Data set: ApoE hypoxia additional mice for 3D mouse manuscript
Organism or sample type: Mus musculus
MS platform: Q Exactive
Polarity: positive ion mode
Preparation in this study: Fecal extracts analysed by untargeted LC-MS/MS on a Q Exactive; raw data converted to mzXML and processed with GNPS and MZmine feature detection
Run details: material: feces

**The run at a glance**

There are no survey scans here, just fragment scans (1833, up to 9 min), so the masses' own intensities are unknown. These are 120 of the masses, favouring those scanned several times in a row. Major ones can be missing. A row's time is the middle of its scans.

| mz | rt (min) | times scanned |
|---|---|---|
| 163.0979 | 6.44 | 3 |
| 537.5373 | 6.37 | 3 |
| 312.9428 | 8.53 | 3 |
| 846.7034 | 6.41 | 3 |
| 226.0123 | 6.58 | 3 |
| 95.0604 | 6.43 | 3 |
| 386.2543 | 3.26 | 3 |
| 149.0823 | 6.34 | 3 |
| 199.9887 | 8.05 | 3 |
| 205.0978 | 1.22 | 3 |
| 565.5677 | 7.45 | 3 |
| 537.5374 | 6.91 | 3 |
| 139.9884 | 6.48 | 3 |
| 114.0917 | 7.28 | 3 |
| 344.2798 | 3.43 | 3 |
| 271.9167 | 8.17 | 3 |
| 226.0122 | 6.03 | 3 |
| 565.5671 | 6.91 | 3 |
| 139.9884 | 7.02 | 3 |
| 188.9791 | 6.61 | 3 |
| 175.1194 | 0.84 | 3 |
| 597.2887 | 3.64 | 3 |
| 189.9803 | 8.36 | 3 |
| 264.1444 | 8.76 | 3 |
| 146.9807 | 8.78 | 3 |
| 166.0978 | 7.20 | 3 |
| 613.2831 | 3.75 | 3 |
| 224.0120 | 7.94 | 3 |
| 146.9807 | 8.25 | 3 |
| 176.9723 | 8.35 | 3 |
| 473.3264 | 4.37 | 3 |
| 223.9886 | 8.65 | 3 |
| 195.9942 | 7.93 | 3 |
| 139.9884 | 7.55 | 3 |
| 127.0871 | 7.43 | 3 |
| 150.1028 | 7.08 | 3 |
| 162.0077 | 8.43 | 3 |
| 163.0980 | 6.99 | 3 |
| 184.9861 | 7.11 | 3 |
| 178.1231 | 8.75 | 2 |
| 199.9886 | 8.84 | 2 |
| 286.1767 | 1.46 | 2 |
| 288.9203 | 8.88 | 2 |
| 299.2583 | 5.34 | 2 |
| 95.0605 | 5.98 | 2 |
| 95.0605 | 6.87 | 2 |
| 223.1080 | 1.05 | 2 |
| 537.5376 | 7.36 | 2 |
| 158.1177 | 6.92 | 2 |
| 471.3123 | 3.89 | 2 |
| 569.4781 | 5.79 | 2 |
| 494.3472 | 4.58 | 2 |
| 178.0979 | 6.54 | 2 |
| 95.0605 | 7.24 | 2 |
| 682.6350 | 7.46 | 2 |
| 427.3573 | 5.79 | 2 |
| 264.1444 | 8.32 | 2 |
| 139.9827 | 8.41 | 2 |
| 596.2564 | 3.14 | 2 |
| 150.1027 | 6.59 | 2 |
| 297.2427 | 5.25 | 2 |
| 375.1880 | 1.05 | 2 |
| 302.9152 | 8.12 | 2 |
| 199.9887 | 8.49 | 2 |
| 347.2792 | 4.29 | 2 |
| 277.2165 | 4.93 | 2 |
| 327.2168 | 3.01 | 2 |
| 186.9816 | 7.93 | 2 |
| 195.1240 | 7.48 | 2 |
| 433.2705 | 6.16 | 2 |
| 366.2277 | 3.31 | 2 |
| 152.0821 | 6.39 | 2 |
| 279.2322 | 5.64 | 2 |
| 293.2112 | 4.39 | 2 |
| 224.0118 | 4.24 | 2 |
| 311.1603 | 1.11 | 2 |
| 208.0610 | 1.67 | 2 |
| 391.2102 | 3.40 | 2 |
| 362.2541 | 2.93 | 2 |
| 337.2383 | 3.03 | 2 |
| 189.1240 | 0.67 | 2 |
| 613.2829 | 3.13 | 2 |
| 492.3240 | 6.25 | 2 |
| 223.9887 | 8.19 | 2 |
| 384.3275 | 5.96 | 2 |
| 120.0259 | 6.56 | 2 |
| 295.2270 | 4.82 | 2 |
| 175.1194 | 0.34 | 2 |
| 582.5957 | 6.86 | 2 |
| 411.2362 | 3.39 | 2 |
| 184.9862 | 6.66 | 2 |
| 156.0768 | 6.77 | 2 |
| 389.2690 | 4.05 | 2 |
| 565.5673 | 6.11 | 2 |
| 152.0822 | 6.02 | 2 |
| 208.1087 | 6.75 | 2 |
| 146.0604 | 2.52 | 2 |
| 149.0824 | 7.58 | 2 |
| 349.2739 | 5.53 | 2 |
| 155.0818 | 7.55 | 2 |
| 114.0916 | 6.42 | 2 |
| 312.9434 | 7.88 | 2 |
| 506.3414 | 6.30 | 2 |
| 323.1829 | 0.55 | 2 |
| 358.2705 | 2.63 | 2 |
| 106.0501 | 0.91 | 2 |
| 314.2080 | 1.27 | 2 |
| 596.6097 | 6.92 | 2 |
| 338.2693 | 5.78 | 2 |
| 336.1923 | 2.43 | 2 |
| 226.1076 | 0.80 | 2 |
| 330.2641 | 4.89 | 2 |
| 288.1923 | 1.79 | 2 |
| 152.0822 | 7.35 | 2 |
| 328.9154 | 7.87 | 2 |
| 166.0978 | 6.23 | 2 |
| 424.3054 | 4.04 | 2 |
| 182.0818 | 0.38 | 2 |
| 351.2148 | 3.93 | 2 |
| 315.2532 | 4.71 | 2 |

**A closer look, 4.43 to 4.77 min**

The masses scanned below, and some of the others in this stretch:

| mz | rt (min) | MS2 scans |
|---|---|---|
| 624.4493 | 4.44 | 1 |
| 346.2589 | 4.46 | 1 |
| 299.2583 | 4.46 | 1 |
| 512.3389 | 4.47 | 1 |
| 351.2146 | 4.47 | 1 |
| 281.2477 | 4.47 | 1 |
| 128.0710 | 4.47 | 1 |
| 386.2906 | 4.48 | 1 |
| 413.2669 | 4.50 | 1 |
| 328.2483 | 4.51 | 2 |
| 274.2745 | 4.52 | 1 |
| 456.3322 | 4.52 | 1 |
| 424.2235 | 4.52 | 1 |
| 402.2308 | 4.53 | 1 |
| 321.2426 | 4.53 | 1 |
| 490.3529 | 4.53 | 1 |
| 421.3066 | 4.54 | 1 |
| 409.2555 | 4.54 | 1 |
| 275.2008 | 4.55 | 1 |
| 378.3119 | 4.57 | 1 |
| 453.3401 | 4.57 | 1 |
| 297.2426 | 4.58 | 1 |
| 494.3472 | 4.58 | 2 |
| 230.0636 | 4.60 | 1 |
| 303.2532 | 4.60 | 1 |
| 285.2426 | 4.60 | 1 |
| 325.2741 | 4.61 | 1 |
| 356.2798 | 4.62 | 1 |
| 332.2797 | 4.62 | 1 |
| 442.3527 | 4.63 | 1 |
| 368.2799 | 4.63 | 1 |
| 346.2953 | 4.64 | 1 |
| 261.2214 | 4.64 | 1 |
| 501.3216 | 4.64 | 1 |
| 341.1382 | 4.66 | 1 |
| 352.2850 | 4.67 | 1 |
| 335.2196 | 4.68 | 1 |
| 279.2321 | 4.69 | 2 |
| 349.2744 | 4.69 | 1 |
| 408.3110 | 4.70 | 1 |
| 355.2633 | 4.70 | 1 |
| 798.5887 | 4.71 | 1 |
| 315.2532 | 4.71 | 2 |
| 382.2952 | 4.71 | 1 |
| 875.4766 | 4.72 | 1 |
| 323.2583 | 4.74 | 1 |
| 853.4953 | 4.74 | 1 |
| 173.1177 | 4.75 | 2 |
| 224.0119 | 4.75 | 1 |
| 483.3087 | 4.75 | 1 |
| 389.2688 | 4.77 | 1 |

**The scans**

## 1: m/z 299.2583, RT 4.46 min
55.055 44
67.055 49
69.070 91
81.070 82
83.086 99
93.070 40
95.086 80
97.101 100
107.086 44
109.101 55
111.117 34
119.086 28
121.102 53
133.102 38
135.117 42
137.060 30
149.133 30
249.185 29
Ion formula C18H35O3+; adduct and structure open. (p = 1.00).
Annotated peaks: 149.133: C11H17+; 135.117: C10H15+; 133.102: C10H13+; 121.102: C9H13+; 119.086: C9H11+; 111.117: C8H15+; 109.101: C8H13+; 107.086: C8H11+; 97.101: C7H13+; 95.086: C7H11+; 93.070: C7H9+; 83.086: C6H11+; 81.070: C6H9+; 69.070: C5H9+; 67.055: C5H7+; 55.055: C4H7+

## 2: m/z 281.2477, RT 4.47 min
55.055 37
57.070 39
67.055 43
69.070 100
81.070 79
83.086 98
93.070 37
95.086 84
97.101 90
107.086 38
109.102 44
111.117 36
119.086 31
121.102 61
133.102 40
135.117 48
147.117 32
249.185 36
Ion formula C18H33O2+; adduct and structure open. (p = 1.00). Likely class: Fatty Acyls.
Annotated peaks: 147.117: C11H15+; 135.117: C10H15+; 133.102: C10H13+; 121.102: C9H13+; 119.086: C9H11+; 111.117: C8H15+; 109.102: C8H13+; 107.086: C8H11+; 97.101: C7H13+; 95.086: C7H11+; 93.070: C7H9+; 83.086: C6H11+; 81.070: C6H9+; 69.070: C5H9+; 67.055: C5H7+; 57.070: C4H9+; 55.055: C4H7+

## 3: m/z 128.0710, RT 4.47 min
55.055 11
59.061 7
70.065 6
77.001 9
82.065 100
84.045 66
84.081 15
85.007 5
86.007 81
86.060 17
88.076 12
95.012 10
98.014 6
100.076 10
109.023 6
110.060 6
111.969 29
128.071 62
Ion formula C6H10NO2+; adduct and structure open. (p = 1.00).
Annotated peaks: 128.071: C6H10NO2+ (precursor); 110.060: C6H8NO+ (H2O lost); 100.076: C5H10NO+ (CO lost); 86.060: C4H8NO+ (C2H2O lost); 84.081: C5H10N+ (CO2 lost); 84.045: C4H6NO+ (C2H4O lost); 82.065: C5H8N+ (CH2O2 lost); 70.065: C4H8N+ (C2H2O2 lost); 55.055: C4H7+ (C2H3NO2 lost)
Chance of each structure for C6H11NO3 [M+H-H2O]+: Allysine, NC(CCCC=O)C(=O)O (7%); 5-oxo-norleucine, CC(=O)CCC(N)C(=O)O (4%); 4-amino-5-oxohexanoic acid, CC(=O)C(N)CCC(=O)O (4%); none of these (85%)

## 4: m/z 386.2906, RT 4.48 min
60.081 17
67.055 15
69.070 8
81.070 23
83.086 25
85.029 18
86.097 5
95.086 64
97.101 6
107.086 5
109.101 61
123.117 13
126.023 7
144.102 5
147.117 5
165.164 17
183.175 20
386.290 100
Ion formula C21H40NO5+; adduct and structure open. (p = 1.00).
Annotated peaks: 386.290: C21H40NO5+ (precursor); 183.175: C12H23O+; 165.164: C12H21+; 147.117: C11H15+; 144.102: C7H14NO2+; 123.117: C9H15+; 109.101: C8H13+; 107.086: C8H11+; 97.101: C7H13+; 95.086: C7H11+; 86.097: C5H12N+; 85.029: C4H5O2+; 83.086: C6H11+; 81.070: C6H9+; 69.070: C5H9+; 67.055: C5H7+; 60.081: C3H10N+

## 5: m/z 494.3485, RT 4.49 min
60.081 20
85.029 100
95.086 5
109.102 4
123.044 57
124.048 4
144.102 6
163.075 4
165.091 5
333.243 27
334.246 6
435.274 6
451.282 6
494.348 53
Level 3: CAR 21:4;O2 | C28H47NO6 | [M+H]+. Only the carbons, unsaturation and extra oxygens of the chain are known.
Annotated peaks: 494.348: C28H48NO6+ (precursor); 435.274: C25H39O6+ (C3H9N lost); 333.243: C21H33O3+; 165.091: C10H13O2+; 163.075: C10H11O2+; 144.102: C7H14NO2+; 123.044: C7H7O2+; 109.102: C8H13+; 95.086: C7H11+; 85.029: C4H5O2+; 60.081: C3H10N+

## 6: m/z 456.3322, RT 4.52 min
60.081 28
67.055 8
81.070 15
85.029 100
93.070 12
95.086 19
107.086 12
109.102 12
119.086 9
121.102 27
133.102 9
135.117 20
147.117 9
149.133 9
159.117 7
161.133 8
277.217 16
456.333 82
Fragments are those of a acylcarnitine. Mass fits CAR 18:2;O2, C25H45NO6, as [M+H]+. Only the carbons, unsaturation and extra oxygens of the chain are known.
Annotated peaks: 456.333: C25H46NO6+ (precursor); 277.217: C18H29O2+; 161.133: C12H17+; 159.117: C12H15+; 149.133: C11H17+; 147.117: C11H15+; 135.117: C10H15+; 133.102: C10H13+; 121.102: C9H13+; 119.086: C9H11+; 109.102: C8H13+; 107.086: C8H11+; 95.086: C7H11+; 93.070: C7H9+; 85.029: C4H5O2+; 81.070: C6H9+; 67.055: C5H7+; 60.081: C3H10N+

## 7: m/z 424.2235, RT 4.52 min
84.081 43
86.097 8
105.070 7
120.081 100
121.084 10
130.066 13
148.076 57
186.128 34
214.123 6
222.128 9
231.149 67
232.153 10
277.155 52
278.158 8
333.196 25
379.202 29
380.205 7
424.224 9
Likely formula C24H29N3O4 ([M+H]+, ion C24H30N3O4+). (p = 0.78). Likely class: Carboxylic acids and derivatives.
Annotated peaks: 424.224: C24H30N3O4+ (precursor); 379.202: C23H27N2O3+ (CH3NO lost); 333.196: C22H25N2O+ (C2H5NO3 lost); 277.155: C15H21N2O3+; 231.149: C14H19N2O+; 222.128: C16H16N+; 214.123: C14H16NO+; 186.128: C13H16N+; 148.076: C9H10NO+; 130.066: C9H8N+; 120.081: C8H10N+; 105.070: C8H9+; 86.097: C5H12N+; 84.081: C5H10N+

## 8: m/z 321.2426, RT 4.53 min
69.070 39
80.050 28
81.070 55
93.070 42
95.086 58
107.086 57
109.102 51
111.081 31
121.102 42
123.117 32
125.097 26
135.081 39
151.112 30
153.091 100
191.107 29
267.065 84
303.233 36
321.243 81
Ion formula C20H33O3+; adduct and structure open. (p = 1.00).
Annotated peaks: 321.243: C20H33O3+ (precursor); 303.233: C20H31O2+ (H2O lost); 191.107: C12H15O2+; 153.091: C9H13O2+; 151.112: C10H15O+; 135.081: C9H11O+; 125.097: C8H13O+; 123.117: C9H15+; 121.102: C9H13+; 111.081: C7H11O+; 109.102: C8H13+; 107.086: C8H11+; 95.086: C7H11+; 93.070: C7H9+; 81.070: C6H9+; 69.070: C5H9+

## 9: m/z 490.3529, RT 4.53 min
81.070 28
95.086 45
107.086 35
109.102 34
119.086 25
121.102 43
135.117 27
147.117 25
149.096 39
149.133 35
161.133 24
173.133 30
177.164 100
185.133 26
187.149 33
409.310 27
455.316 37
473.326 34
Ion formula C29H48NO5+; adduct and structure open. (p = 0.92).
Annotated peaks: 473.326: C29H45O5+ (NH3 lost); 455.316: C29H43O4+ (H2O + NH3 lost); 409.310: C28H41O2+; 187.149: C14H19+; 185.133: C14H17+; 177.164: C13H21+; 173.133: C13H17+; 161.133: C12H17+; 149.133: C11H17+; 149.096: C10H13O+; 147.117: C11H15+; 135.117: C10H15+; 121.102: C9H13+; 119.086: C9H11+; 109.102: C8H13+; 107.086: C8H11+; 95.086: C7H11+; 81.070: C6H9+

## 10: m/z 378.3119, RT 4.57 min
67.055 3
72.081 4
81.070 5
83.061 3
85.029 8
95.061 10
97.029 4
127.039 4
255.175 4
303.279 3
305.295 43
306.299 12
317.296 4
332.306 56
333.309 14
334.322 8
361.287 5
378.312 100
Likely formula C22H39N3O2 ([M+H]+, ion C22H40N3O2+). (p = 0.82).
Annotated peaks: 378.312: C22H40N3O2+ (precursor); 334.322: C21H40N3+ (CO2 lost); 332.306: C21H38N3+ (CH2O2 lost); 317.296: C21H37N2+ (CH3NO2 lost); 305.295: C20H37N2+ (C2H3NO2 lost); 303.279: C20H35N2+ (C2H5NO2 lost); 97.029: C5H5O2+; 95.061: C5H7N2+; 85.029: C4H5O2+; 83.061: C4H7N2+; 81.070: C6H9+; 72.081: C4H10N+; 67.055: C5H7+

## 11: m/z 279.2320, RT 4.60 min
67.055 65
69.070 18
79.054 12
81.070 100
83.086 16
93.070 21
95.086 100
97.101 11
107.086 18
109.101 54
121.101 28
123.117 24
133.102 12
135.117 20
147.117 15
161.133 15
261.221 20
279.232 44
Ion formula C18H31O2+; adduct and structure open. (p = 1.00). Likely class: Fatty Acyls. Possibly formed in the source.
Annotated peaks: 279.232: C18H31O2+ (precursor); 261.221: C18H29O+ (H2O lost); 161.133: C12H17+; 147.117: C11H15+; 135.117: C10H15+; 133.102: C10H13+; 123.117: C9H15+; 121.101: C9H13+; 109.101: C8H13+; 107.086: C8H11+; 97.101: C7H13+; 95.086: C7H11+; 93.070: C7H9+; 83.086: C6H11+; 81.070: C6H9+; 79.054: C6H7+; 69.070: C5H9+; 67.055: C5H7+

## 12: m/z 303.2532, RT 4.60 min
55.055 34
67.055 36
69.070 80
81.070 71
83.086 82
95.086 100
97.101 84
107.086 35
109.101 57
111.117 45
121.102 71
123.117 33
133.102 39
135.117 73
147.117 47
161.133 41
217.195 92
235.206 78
Level 3: related to the [M+H]+ ion of Nephrosteranic acid, CCCCCCCCCCCC1OC(=O)C(C)C1C(=O)O, with +H4 (+4.0313 Da). So [M+H]+ of C17H34O4. The link is tentative.
Annotated peaks: 235.206: C16H27O+; 217.195: C16H25+; 161.133: C12H17+; 147.117: C11H15+; 135.117: C10H15+; 133.102: C10H13+; 123.117: C9H15+; 121.102: C9H13+; 111.117: C8H15+; 109.101: C8H13+; 107.086: C8H11+; 97.101: C7H13+; 95.086: C7H11+; 83.086: C6H11+; 81.070: C6H9+; 69.070: C5H9+; 67.055: C5H7+; 55.055: C4H7+

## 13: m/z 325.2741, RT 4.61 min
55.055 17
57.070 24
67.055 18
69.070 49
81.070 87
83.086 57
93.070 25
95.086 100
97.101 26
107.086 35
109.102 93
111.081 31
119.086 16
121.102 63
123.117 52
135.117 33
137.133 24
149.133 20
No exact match. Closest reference: FA 16:1 ([M+H-H2O]+ 237.2213), shifted by +88.0524 (+C4H8O2). That gives C20H37O3+. The scaffold is a hypothesis.
Annotated peaks: 149.133: C11H17+; 137.133: C10H17+; 135.117: C10H15+; 123.117: C9H15+; 121.102: C9H13+; 119.086: C9H11+; 111.081: C7H11O+; 109.102: C8H13+; 107.086: C8H11+; 97.101: C7H13+; 95.086: C7H11+; 93.070: C7H9+; 83.086: C6H11+; 81.070: C6H9+; 69.070: C5H9+; 67.055: C5H7+; 57.070: C4H9+; 55.055: C4H7+

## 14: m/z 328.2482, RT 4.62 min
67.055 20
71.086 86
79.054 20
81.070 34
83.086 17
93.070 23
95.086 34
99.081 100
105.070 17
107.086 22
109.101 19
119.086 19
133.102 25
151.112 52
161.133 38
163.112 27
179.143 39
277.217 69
Ion formula C18H34NO4+; adduct and structure open. (p = 0.92).
Annotated peaks: 179.143: C12H19O+; 163.112: C11H15O+; 161.133: C12H17+; 151.112: C10H15O+; 133.102: C10H13+; 119.086: C9H11+; 109.101: C8H13+; 107.086: C8H11+; 105.070: C8H9+; 99.081: C6H11O+; 95.086: C7H11+; 93.070: C7H9+; 83.086: C6H11+; 81.070: C6H9+; 79.054: C6H7+; 71.086: C5H11+; 67.055: C5H7+

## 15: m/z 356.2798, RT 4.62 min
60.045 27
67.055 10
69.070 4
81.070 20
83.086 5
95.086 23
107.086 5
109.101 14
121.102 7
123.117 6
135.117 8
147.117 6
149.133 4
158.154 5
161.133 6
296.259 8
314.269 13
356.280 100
Ion formula C20H38NO4+; adduct and structure open. (p = 1.00).
Annotated peaks: 356.280: C20H38NO4+ (precursor); 314.269: C18H36NO3+ (C2H2O lost); 296.259: C18H34NO2+ (C2H4O2 lost); 161.133: C12H17+; 158.154: C9H20NO+; 149.133: C11H17+; 147.117: C11H15+; 135.117: C10H15+; 123.117: C9H15+; 121.102: C9H13+; 109.101: C8H13+; 107.086: C8H11+; 95.086: C7H11+; 83.086: C6H11+; 81.070: C6H9+; 69.070: C5H9+; 67.055: C5H7+; 60.045: C2H6NO+

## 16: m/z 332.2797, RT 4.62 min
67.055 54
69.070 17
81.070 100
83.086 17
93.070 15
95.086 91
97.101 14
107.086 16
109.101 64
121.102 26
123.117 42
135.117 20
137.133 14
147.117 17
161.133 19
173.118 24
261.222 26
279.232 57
Likely formula C18H34O4 ([M+NH4]+, ion C18H38NO4+). (p = 0.98).
Annotated peaks: 279.232: C18H31O2+ (2 H2O + NH3 lost); 261.222: C18H29O+; 173.118: C9H17O3+; 161.133: C12H17+; 147.117: C11H15+; 137.133: C10H17+; 135.117: C10H15+; 123.117: C9H15+; 121.102: C9H13+; 109.101: C8H13+; 107.086: C8H11+; 97.101: C7H13+; 95.086: C7H11+; 93.070: C7H9+; 83.086: C6H11+; 81.070: C6H9+; 69.070: C5H9+; 67.055: C5H7+

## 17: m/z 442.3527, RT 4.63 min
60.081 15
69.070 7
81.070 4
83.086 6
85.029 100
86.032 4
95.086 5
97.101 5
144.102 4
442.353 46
Fragments are those of a acylcarnitine. Mass fits CAR 18:1;O, C25H47NO5, as [M+H]+. The places of the oxygens and of any double bond are not determined.
Annotated peaks: 442.353: C25H48NO5+ (precursor); 144.102: C7H14NO2+; 97.101: C7H13+; 95.086: C7H11+; 85.029: C4H5O2+; 83.086: C6H11+; 81.070: C6H9+; 69.070: C5H9+; 60.081: C3H10N+

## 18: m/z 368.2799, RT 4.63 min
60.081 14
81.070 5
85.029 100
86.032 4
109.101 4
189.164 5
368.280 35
Ion formula C21H38NO4+; adduct and structure open. (p = 1.00). Likely class: Fatty Acyls.
Annotated peaks: 368.280: C21H38NO4+ (precursor); 189.164: C14H21+; 109.101: C8H13+; 85.029: C4H5O2+; 81.070: C6H9+; 60.081: C3H10N+

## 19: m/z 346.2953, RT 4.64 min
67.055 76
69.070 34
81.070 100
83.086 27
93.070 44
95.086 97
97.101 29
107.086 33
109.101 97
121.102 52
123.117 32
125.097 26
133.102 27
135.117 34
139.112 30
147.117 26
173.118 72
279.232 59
Likely formula C19H36O4 ([M+NH4]+, ion C19H40NO4+). (p = 0.91).
Annotated peaks: 279.232: C18H31O2+; 173.118: C9H17O3+; 147.117: C11H15+; 139.112: C9H15O+; 135.117: C10H15+; 133.102: C10H13+; 125.097: C8H13O+; 123.117: C9H15+; 121.102: C9H13+; 109.101: C8H13+; 107.086: C8H11+; 97.101: C7H13+; 95.086: C7H11+; 93.070: C7H9+; 83.086: C6H11+; 81.070: C6H9+; 69.070: C5H9+; 67.055: C5H7+

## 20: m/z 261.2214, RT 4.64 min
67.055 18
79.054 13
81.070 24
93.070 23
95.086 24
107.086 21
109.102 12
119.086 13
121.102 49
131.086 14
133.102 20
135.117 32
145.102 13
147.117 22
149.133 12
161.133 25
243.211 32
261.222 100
Ion formula C18H29O+; adduct and structure open. (p = 1.00).
Annotated peaks: 261.222: C18H29O+ (precursor); 243.211: C18H27+ (H2O lost); 161.133: C12H17+; 149.133: C11H17+; 147.117: C11H15+; 145.102: C11H13+; 135.117: C10H15+; 133.102: C10H13+; 131.086: C10H11+; 121.102: C9H13+; 119.086: C9H11+; 109.102: C8H13+; 107.086: C8H11+; 95.086: C7H11+; 93.070: C7H9+; 81.070: C6H9+; 79.054: C6H7+; 67.055: C5H7+

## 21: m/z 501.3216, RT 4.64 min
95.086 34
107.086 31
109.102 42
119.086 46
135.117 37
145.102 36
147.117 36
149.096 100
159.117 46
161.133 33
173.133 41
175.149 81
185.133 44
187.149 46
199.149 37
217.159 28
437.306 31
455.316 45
Likely formula C30H44O6 ([M+H]+, ion C30H45O6+). (p = 0.97).
Annotated peaks: 455.316: C29H43O4+ (CH2O2 lost); 437.306: C29H41O3+ (CH2O2 + H2O lost); 217.159: C15H21O+; 199.149: C15H19+; 187.149: C14H19+; 185.133: C14H17+; 175.149: C13H19+; 173.133: C13H17+; 161.133: C12H17+; 159.117: C12H15+; 149.096: C10H13O+; 147.117: C11H15+; 145.102: C11H13+; 135.117: C10H15+; 119.086: C9H11+; 109.102: C8H13+; 107.086: C8H11+; 95.086: C7H11+
Chance of each structure for C30H44O6 [M+H]+: Diospyric acid a, C=C1CCC2(C(=O)O)CCC3(C)C(=CCC4C5(C)CCC(O)C(C)(C(=O)O)C5CCC43C)C2C1(C)O (8%); CC1=C(C)C2C3=CCC4C5(C)CC(O)C(O)C(C)(C(=O)O)C5CCC4(C)C3(C)CCC2C(C(=O)O)C1 (4%); CC1CC(=O)C2(C)CCC3(C)C(=C(O)C(=O)C4C5(C)CCC(O)C(C)(C(=O)O)C5CCC43C)C2C1C (4%); CC1(C)C=C2C3=CCC4C5(C)CC(O)C(O)C(C)(C(=O)O)C5CCC4(C)C3(C)CCC2(C(=O)O)CC1 (3%); none of these (81%)

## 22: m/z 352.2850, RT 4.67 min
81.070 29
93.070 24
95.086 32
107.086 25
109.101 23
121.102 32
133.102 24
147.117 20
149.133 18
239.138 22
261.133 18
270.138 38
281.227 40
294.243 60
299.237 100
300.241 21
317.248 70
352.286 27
Ion formula C21H38NO3+; adduct and structure open. (p = 0.99).
Annotated peaks: 352.286: C21H38NO3+ (precursor); 317.248: C21H33O2+ (H2O + NH3 lost); 299.237: C21H31O+ (2 H2O + NH3 lost); 294.243: C18H32NO2+ (C3H6O lost); 281.227: C21H29+; 149.133: C11H17+; 147.117: C11H15+; 133.102: C10H13+; 121.102: C9H13+; 109.101: C8H13+; 107.086: C8H11+; 95.086: C7H11+; 93.070: C7H9+; 81.070: C6H9+

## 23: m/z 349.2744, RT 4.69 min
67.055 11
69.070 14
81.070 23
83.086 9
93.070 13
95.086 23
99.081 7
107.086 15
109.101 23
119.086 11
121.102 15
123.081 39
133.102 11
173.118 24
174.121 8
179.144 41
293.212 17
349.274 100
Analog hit: FA 18:4 ethyl ester | [M+H]+ | delta +44.0262 | +C2H4O. That gives C22H36O3 ([M+H]+). The link is tentative.
Annotated peaks: 349.274: C22H37O3+ (precursor); 179.144: C12H19O+; 133.102: C10H13+; 123.081: C8H11O+; 121.102: C9H13+; 119.086: C9H11+; 109.101: C8H13+; 107.086: C8H11+; 99.081: C6H11O+; 95.086: C7H11+; 93.070: C7H9+; 83.086: C6H11+; 81.070: C6H9+; 69.070: C5H9+; 67.055: C5H7+

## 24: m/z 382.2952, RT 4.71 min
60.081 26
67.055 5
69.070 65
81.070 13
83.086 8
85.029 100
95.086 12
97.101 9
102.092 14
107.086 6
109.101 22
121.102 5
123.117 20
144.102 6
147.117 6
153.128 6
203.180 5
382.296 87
Ion formula C22H40NO4+; adduct and structure open. (p = 1.00).
Annotated peaks: 382.296: C22H40NO4+ (precursor); 203.180: C15H23+; 153.128: C10H17O+; 147.117: C11H15+; 144.102: C7H14NO2+; 123.117: C9H15+; 121.102: C9H13+; 109.101: C8H13+; 107.086: C8H11+; 102.092: C5H12NO+; 97.101: C7H13+; 95.086: C7H11+; 85.029: C4H5O2+; 83.086: C6H11+; 81.070: C6H9+; 69.070: C5H9+; 67.055: C5H7+; 60.081: C3H10N+

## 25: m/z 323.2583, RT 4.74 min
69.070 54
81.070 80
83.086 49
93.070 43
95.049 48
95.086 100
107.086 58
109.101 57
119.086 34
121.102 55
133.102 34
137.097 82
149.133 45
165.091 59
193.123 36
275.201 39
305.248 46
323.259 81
Ion formula C20H35O3+; adduct and structure open. (p = 1.00).
Annotated peaks: 323.259: C20H35O3+ (precursor); 305.248: C20H33O2+ (H2O lost); 275.201: C18H27O2+; 193.123: C12H17O2+; 165.091: C10H13O2+; 149.133: C11H17+; 137.097: C9H13O+; 133.102: C10H13+; 121.102: C9H13+; 119.086: C9H11+; 109.101: C8H13+; 107.086: C8H11+; 95.086: C7H11+; 95.049: C6H7O+; 93.070: C7H9+; 83.086: C6H11+; 81.070: C6H9+; 69.070: C5H9+

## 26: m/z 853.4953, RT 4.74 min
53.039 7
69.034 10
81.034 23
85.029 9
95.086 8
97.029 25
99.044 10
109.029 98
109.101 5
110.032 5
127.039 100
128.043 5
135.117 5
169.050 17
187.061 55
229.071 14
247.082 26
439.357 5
Ion formula C45H73O15+; adduct and structure open. (p = 0.97).
Annotated peaks: 247.082: C10H15O7+; 229.071: C10H13O6+; 187.061: C8H11O5+; 169.050: C8H9O4+; 135.117: C10H15+; 127.039: C6H7O3+; 109.101: C8H13+; 109.029: C6H5O2+; 99.044: C5H7O2+; 97.029: C5H5O2+; 95.086: C7H11+; 85.029: C4H5O2+; 81.034: C5H5O+; 69.034: C4H5O+; 53.039: C4H5+

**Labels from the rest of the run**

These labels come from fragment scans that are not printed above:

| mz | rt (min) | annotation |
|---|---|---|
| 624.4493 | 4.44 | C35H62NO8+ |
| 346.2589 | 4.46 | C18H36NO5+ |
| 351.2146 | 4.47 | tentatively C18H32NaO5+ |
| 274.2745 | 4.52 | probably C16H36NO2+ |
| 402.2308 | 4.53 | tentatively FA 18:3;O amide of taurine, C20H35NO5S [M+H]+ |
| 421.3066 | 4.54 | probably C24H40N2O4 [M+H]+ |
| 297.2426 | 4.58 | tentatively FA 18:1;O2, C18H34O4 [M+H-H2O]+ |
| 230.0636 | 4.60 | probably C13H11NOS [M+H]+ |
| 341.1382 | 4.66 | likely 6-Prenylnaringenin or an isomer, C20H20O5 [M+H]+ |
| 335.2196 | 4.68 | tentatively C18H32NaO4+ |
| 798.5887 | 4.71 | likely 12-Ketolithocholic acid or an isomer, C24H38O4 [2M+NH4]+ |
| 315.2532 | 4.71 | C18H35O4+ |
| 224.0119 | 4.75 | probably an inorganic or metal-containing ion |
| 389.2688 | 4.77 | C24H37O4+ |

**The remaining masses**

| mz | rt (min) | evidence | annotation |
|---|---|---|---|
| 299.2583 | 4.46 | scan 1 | C18H35O3+ |
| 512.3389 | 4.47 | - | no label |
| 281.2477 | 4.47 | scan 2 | C18H33O2+ |
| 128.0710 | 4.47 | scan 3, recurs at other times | C6H10NO2+ (perhaps background, or a peak's tail) |
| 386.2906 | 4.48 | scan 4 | C21H40NO5+ |
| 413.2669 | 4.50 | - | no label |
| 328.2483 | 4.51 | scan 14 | C18H34NO4+ |
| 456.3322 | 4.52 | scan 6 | CAR 18:2;O2, C25H45NO6 [M+H]+ |
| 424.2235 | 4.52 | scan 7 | probably C24H29N3O4 [M+H]+ |
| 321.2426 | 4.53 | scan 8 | C20H33O3+ |
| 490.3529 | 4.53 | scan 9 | C29H48NO5+ |
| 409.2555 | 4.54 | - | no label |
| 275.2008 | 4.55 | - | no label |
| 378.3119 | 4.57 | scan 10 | probably C22H39N3O2 [M+H]+ |
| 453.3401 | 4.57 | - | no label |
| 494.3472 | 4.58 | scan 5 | CAR 21:4;O2, C28H47NO6 [M+H]+ |
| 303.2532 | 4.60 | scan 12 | probably C17H34O4 [M+H]+ |
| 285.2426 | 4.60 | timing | probably [M+H-H2O]+ of the molecule that gives 303.2532 (C17H34O4) |
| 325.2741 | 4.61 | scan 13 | C20H37O3+ |
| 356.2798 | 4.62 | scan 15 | C20H38NO4+ |
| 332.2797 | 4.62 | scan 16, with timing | probably [M+NH4]+ of the molecule that gives 297.2426 (tentatively FA 18:1;O2) |
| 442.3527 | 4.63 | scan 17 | CAR 18:1;O, C25H47NO5 [M+H]+ |
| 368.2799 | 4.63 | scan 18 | C21H38NO4+ |
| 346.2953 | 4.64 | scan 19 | probably C19H36O4 [M+NH4]+ |
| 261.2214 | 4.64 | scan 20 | C18H29O+ |
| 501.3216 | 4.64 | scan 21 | probably C30H44O6 [M+H]+ |
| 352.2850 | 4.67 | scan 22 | C21H38NO3+ |
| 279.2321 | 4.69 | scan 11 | C18H31O2+ |
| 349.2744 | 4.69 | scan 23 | probably C22H36O3 [M+H]+ |
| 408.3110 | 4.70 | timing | probably [M+NH4]+ of the molecule that gives 798.5887 (likely 12-Ketolithocholic acid or an isomer) |
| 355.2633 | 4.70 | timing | probably [M+H-2H2O]+ of the molecule that gives 798.5887 (likely 12-Ketolithocholic acid or an isomer) |
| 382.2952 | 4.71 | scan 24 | C22H40NO4+ |
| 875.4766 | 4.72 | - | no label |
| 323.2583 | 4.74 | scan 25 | C20H35O3+ |
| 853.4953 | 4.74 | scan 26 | C45H73O15+ |
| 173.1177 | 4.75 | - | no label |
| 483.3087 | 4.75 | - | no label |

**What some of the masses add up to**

- At 4.58 min, 2 masses probably come from one molecule, tentatively FA 18:1;O2 (C18H34O4): 297.2426 [M+H-H2O]+ and 332.2797 [M+NH4]+.
- At 4.60 min, 2 masses probably come from one molecule, C17H34O4: 303.2532 [M+H]+ and 285.2426 [M+H-H2O]+.
- At 4.71 min, 3 masses probably come from one molecule, likely 12-Ketolithocholic acid or an isomer (C24H38O4): 798.5887 [2M+NH4]+, 408.3110 [M+NH4]+ and 355.2633 [M+H-2H2O]+.